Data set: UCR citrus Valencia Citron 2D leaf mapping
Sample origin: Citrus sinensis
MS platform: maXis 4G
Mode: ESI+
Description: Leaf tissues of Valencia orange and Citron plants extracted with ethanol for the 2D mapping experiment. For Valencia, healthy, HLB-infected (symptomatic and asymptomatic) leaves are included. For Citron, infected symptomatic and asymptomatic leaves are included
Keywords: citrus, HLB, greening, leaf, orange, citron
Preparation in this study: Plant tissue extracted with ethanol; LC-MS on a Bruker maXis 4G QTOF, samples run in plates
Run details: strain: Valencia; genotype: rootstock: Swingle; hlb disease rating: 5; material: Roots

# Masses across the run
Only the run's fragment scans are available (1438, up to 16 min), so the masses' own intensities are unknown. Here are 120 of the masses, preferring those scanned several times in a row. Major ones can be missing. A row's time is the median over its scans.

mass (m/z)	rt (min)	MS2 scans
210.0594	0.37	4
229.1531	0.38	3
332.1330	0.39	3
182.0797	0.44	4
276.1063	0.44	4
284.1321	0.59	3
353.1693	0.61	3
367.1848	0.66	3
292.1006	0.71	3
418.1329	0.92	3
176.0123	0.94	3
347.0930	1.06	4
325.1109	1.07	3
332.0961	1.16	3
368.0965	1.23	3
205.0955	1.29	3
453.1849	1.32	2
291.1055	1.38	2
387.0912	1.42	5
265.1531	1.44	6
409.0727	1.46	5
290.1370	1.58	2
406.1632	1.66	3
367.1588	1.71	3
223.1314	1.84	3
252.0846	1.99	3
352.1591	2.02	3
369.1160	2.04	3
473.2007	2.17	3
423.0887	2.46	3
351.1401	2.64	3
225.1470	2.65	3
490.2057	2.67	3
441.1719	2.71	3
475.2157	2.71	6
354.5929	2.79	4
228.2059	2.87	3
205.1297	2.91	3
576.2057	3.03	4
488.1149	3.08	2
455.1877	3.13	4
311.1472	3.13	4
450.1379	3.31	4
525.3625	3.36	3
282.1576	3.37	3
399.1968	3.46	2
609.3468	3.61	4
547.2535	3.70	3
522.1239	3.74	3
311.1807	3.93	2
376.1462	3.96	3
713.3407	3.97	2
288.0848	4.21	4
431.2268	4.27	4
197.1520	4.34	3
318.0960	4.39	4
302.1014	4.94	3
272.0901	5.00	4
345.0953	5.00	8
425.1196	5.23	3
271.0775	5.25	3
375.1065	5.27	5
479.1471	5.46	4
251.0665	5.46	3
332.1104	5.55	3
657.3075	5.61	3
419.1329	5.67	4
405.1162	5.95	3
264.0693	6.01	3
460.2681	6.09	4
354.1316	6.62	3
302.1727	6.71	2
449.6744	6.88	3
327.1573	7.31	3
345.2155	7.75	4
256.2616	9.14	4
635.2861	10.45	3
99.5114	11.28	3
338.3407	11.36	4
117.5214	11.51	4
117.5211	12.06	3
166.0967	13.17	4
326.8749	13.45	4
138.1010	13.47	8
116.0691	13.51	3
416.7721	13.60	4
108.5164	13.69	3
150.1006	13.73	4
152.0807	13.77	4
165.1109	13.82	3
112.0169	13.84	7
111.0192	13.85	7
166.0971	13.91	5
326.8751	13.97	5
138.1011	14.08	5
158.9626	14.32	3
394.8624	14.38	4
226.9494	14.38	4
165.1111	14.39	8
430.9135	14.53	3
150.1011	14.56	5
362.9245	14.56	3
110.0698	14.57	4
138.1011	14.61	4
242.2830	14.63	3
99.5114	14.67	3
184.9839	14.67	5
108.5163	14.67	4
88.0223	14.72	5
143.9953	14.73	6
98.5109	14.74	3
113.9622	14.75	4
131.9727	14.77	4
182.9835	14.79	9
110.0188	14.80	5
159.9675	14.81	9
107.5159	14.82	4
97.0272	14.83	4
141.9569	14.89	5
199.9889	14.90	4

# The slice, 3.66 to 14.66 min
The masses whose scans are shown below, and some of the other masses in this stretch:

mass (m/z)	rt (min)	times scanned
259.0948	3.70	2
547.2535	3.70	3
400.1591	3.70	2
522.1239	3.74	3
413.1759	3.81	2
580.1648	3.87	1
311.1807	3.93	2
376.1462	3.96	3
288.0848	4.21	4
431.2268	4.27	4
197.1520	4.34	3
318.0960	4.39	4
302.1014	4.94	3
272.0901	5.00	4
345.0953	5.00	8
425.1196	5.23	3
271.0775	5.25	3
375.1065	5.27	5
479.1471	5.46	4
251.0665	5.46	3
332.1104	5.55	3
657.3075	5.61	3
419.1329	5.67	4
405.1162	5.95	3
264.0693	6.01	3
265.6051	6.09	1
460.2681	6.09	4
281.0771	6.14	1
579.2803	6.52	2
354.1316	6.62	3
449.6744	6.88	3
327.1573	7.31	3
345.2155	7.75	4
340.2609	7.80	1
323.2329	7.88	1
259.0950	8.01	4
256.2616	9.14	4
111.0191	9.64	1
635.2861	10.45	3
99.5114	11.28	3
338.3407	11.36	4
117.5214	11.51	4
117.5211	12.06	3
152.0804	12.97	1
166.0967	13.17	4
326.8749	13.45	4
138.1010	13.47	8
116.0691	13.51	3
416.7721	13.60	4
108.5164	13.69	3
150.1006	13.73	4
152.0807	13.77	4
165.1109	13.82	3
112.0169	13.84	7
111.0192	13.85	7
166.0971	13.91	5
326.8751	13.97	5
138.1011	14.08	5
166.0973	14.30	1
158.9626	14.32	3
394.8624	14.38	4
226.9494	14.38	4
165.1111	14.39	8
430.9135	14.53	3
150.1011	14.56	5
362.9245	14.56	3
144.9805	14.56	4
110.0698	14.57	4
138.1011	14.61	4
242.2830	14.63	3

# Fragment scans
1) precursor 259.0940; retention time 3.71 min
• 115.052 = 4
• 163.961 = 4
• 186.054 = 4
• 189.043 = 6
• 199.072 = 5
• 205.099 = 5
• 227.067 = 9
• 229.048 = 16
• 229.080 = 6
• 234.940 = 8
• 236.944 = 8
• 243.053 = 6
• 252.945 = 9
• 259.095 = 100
Tentative composition C13H16NaO4+.

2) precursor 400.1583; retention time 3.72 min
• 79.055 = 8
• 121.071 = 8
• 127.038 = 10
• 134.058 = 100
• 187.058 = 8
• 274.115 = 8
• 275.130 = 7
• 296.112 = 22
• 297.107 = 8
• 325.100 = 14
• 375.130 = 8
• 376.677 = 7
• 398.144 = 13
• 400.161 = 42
Tentative composition C18H26NO9+. A better scan would help confirm this.
Peak assignments:
- 400.161 = C18H26NO9+ precursor
- 296.112 = C14H18NO6+
- 274.115 = C8H20NO9+
- 127.038 = C6H7O3+
- 79.055 = C6H7+

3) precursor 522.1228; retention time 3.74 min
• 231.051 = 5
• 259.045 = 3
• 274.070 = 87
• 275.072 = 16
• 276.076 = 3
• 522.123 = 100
Formula candidates: C23H24NO13+, score 0.36; C16H29NO16P+, score 0.30.

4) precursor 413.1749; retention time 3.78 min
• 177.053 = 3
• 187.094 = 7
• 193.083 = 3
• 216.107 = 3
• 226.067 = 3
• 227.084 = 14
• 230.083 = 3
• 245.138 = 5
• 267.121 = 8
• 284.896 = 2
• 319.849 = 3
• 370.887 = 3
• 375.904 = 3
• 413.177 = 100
Likely formula C18H30O9 ([M+Na]+, ion C18H30NaO9+). A better scan would help confirm this.
Peak assignments:
- 413.177 = C18H30NaO9+ precursor
- 267.121 = C12H20NaO5+
- 245.138 = C12H21O5+
- 193.083 = C9H14NaO3+
- 187.094 = C7H16NaO4+

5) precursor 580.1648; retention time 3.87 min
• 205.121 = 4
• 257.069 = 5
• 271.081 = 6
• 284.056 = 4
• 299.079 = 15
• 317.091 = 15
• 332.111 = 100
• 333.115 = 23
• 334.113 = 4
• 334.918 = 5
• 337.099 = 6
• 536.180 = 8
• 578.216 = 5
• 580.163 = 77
Formula candidates: C26H30NO14+, score 0.34.

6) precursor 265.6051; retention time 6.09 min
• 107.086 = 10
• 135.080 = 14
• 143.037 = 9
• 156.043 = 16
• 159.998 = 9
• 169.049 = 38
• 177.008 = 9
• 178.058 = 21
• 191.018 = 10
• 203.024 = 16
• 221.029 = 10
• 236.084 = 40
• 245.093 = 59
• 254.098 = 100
Unknown.

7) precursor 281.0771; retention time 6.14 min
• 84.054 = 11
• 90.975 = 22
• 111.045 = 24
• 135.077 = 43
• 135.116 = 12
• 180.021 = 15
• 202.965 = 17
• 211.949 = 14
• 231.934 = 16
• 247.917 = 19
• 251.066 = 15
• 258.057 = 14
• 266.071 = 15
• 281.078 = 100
Ion formula C15H14NaO4+; adduct and structure open. This ion alone may not settle the call.

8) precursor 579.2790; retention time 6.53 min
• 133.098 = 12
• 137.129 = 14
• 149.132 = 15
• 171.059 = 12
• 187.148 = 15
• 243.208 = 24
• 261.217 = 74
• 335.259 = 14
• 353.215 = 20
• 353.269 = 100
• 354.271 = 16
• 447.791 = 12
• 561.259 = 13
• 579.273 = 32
Unassigned.

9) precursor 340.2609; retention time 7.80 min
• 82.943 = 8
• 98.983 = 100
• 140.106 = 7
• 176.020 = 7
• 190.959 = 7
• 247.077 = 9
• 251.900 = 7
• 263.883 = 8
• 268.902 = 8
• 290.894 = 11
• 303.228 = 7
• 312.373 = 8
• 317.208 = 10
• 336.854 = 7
Tentative composition C16H39NO4P+. This ion alone may not settle the call.
Peak assignments:
- 98.983 = H4O4P+

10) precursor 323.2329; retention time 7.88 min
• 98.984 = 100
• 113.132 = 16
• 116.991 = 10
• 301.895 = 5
Tentatively Bis(2-ethylhexyl) phosphate, CCCCC(CC)COP(=O)(O)OCC(CC)CCCC or a related isomer (C16H35O4P, [M+H]+). Likely class: Organic phosphoric acids and derivatives. A better scan would help confirm this.
Peak assignments:
- 113.132 = C8H17+
- 98.984 = H4O4P+
Possible structures for C16H35O4P [M+H]+ (probability):
- Bis(2-ethylhexyl) phosphate, CCCCC(CC)COP(=O)(O)OCC(CC)CCCC, p=0.27
- not listed, p=0.73

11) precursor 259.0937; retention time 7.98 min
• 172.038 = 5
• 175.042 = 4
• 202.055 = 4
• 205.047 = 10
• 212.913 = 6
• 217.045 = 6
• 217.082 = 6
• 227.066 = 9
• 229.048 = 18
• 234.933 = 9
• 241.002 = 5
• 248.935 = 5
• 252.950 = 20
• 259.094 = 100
Mass differences fit CH4O to 227.066, C2H2O to 217.082, C3H6 to 217.045.

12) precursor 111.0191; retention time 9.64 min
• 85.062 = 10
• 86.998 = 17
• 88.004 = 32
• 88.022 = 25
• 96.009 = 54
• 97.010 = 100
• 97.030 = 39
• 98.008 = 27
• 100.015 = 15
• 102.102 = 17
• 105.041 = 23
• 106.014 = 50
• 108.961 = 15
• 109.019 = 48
Unknown.

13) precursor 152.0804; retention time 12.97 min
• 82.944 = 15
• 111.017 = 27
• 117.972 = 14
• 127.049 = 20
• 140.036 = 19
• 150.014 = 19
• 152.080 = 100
Tentative composition C7H10N3O+. A better scan would help confirm this.

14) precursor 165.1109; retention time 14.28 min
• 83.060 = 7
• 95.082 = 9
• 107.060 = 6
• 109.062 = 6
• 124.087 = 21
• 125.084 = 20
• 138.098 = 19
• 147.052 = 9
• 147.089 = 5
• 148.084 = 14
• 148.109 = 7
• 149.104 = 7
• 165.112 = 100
Tentative composition C6H14N4Na+. This spectrum alone may not be enough to confirm it.

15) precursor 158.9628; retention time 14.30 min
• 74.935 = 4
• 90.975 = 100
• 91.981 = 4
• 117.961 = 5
Reads as salt cluster ion. A better scan would help confirm this.

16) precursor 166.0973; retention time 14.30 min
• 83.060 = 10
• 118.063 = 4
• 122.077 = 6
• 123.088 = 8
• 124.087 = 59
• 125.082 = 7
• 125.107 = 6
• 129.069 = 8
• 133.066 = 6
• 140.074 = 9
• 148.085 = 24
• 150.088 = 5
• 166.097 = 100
Likely formula C8H11N3O ([M+H]+, ion C8H12N3O+). A better scan would help confirm this.
Peak assignments:
- 166.097 = C8H12N3O+ precursor
- 148.085 = C8H10N3+
- 124.087 = C6H10N3+
- 83.060 = C4H7N2+

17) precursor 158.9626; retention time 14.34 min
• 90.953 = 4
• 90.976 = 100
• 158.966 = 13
Reads as salt cluster ion. A better scan would help confirm this.

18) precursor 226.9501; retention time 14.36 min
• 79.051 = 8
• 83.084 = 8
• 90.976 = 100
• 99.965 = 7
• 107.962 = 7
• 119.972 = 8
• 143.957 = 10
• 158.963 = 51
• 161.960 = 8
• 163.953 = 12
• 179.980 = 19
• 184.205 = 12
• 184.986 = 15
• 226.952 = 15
Reads as salt cluster ion.

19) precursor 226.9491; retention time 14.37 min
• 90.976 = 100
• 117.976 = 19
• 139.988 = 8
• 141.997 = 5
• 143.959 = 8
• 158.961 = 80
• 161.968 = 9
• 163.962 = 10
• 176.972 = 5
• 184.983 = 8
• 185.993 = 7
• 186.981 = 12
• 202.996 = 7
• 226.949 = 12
Reads as salt cluster ion.

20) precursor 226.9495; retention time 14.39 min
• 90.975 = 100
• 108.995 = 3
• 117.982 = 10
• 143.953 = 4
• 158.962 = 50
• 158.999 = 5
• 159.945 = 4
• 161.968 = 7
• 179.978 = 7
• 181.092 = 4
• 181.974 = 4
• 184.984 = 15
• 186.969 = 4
Reads as salt cluster ion.

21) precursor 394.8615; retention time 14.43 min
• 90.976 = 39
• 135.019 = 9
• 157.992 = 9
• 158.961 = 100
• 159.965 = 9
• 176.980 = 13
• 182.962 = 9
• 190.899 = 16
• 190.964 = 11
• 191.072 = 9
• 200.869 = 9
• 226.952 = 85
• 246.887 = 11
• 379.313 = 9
Reads as inorganic or metal-containing ion.

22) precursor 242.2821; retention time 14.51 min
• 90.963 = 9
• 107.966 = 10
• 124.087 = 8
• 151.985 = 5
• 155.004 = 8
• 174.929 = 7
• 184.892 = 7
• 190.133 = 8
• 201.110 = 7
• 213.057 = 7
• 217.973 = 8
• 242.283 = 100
Ion formula C16H36N+; adduct and structure open. A better scan would help confirm this.

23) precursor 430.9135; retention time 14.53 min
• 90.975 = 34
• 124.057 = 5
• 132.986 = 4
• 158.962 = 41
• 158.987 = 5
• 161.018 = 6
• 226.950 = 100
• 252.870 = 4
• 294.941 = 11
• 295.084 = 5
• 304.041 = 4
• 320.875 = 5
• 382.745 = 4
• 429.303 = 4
Reads as salt cluster ion.

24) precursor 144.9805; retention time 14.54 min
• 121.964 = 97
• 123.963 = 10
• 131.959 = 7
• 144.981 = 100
Reads as inorganic or metal-containing ion. A better scan would help confirm this.

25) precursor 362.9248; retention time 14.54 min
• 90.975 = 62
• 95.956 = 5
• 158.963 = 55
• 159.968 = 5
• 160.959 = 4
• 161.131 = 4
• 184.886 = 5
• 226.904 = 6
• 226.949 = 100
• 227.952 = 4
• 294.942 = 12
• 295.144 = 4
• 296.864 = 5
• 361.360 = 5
Reads as salt cluster ion.

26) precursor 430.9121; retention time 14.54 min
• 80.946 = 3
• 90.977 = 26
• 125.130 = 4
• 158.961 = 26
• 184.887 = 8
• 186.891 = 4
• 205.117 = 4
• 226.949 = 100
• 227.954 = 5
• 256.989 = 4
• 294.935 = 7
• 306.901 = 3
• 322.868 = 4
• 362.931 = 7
Reads as salt cluster ion.

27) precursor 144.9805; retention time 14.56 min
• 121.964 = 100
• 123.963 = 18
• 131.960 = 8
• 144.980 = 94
Reads as inorganic or metal-containing ion.

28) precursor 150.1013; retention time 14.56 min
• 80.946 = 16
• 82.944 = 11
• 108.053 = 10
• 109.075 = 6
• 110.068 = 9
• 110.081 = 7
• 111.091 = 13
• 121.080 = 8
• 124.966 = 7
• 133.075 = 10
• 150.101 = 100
Tentative composition C8H12N3+. A better scan would help confirm this.

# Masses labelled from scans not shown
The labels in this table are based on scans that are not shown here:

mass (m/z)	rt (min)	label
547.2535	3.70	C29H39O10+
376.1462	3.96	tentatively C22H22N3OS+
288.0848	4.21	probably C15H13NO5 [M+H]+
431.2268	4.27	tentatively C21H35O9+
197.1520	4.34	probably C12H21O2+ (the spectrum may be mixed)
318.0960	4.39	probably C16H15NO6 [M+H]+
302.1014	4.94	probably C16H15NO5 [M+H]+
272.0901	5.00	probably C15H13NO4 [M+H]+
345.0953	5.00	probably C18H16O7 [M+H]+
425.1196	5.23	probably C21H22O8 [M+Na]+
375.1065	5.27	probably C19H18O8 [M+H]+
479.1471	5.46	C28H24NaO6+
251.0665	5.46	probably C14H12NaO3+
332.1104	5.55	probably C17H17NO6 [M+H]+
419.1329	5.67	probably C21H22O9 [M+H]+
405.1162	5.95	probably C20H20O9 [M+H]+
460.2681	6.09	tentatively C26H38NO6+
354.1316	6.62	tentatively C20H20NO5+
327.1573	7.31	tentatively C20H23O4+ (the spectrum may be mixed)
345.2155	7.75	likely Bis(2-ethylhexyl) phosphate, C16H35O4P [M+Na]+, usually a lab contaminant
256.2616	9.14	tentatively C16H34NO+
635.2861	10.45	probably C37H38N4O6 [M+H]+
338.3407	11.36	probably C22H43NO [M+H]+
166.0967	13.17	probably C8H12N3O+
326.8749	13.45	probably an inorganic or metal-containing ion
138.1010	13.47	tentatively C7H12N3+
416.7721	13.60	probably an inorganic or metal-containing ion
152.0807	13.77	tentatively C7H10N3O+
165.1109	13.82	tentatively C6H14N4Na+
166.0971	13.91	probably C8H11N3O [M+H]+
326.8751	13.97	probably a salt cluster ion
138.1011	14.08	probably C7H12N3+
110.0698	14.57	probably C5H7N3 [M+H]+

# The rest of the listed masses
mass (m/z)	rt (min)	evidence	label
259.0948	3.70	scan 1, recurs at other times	tentatively C13H16NaO4+ (perhaps background, or a peak's tail)
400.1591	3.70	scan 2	tentatively C18H26NO9+
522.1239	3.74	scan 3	not assigned
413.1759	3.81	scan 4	probably C18H30O9 [M+Na]+
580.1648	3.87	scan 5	not assigned
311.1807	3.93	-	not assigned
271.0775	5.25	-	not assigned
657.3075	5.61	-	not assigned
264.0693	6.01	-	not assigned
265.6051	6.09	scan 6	not assigned
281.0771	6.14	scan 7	probably C15H14NaO4+
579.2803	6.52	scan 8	not assigned
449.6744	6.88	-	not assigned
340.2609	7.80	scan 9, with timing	probably [M+NH4]+ of the molecule that gives 345.2155 (likely Bis(2-ethylhexyl) phosphate), usually a lab contaminant
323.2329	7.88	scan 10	tentatively Bis(2-ethylhexyl) phosphate or an isomer, C16H35O4P [M+H]+, usually a lab contaminant
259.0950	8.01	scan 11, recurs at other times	not assigned (perhaps background, or a peak's tail)
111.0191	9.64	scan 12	not assigned
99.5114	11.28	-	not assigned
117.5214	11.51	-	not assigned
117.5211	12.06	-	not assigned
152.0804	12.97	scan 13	tentatively C7H10N3O+
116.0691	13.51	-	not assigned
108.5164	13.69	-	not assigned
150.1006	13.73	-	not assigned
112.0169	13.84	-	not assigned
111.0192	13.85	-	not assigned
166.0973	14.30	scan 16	probably C8H11N3O [M+H]+
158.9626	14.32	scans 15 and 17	probably a salt cluster ion
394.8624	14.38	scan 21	probably an inorganic or metal-containing ion
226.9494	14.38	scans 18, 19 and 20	probably a salt cluster ion
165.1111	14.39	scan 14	tentatively C6H14N4Na+
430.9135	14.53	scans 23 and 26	probably a salt cluster ion
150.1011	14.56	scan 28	tentatively C8H12N3+
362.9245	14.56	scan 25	probably a salt cluster ion
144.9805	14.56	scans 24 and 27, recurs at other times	probably an inorganic or metal-containing ion (perhaps background, or a peak's tail)
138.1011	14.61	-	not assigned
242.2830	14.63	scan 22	probably C16H36N+

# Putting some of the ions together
- At 7.75 min, 2 masses probably come from one molecule, likely Bis(2-ethylhexyl) phosphate (C16H35O4P), usually a lab contaminant: 345.2155 [M+Na]+ and 340.2609 [M+NH4]+.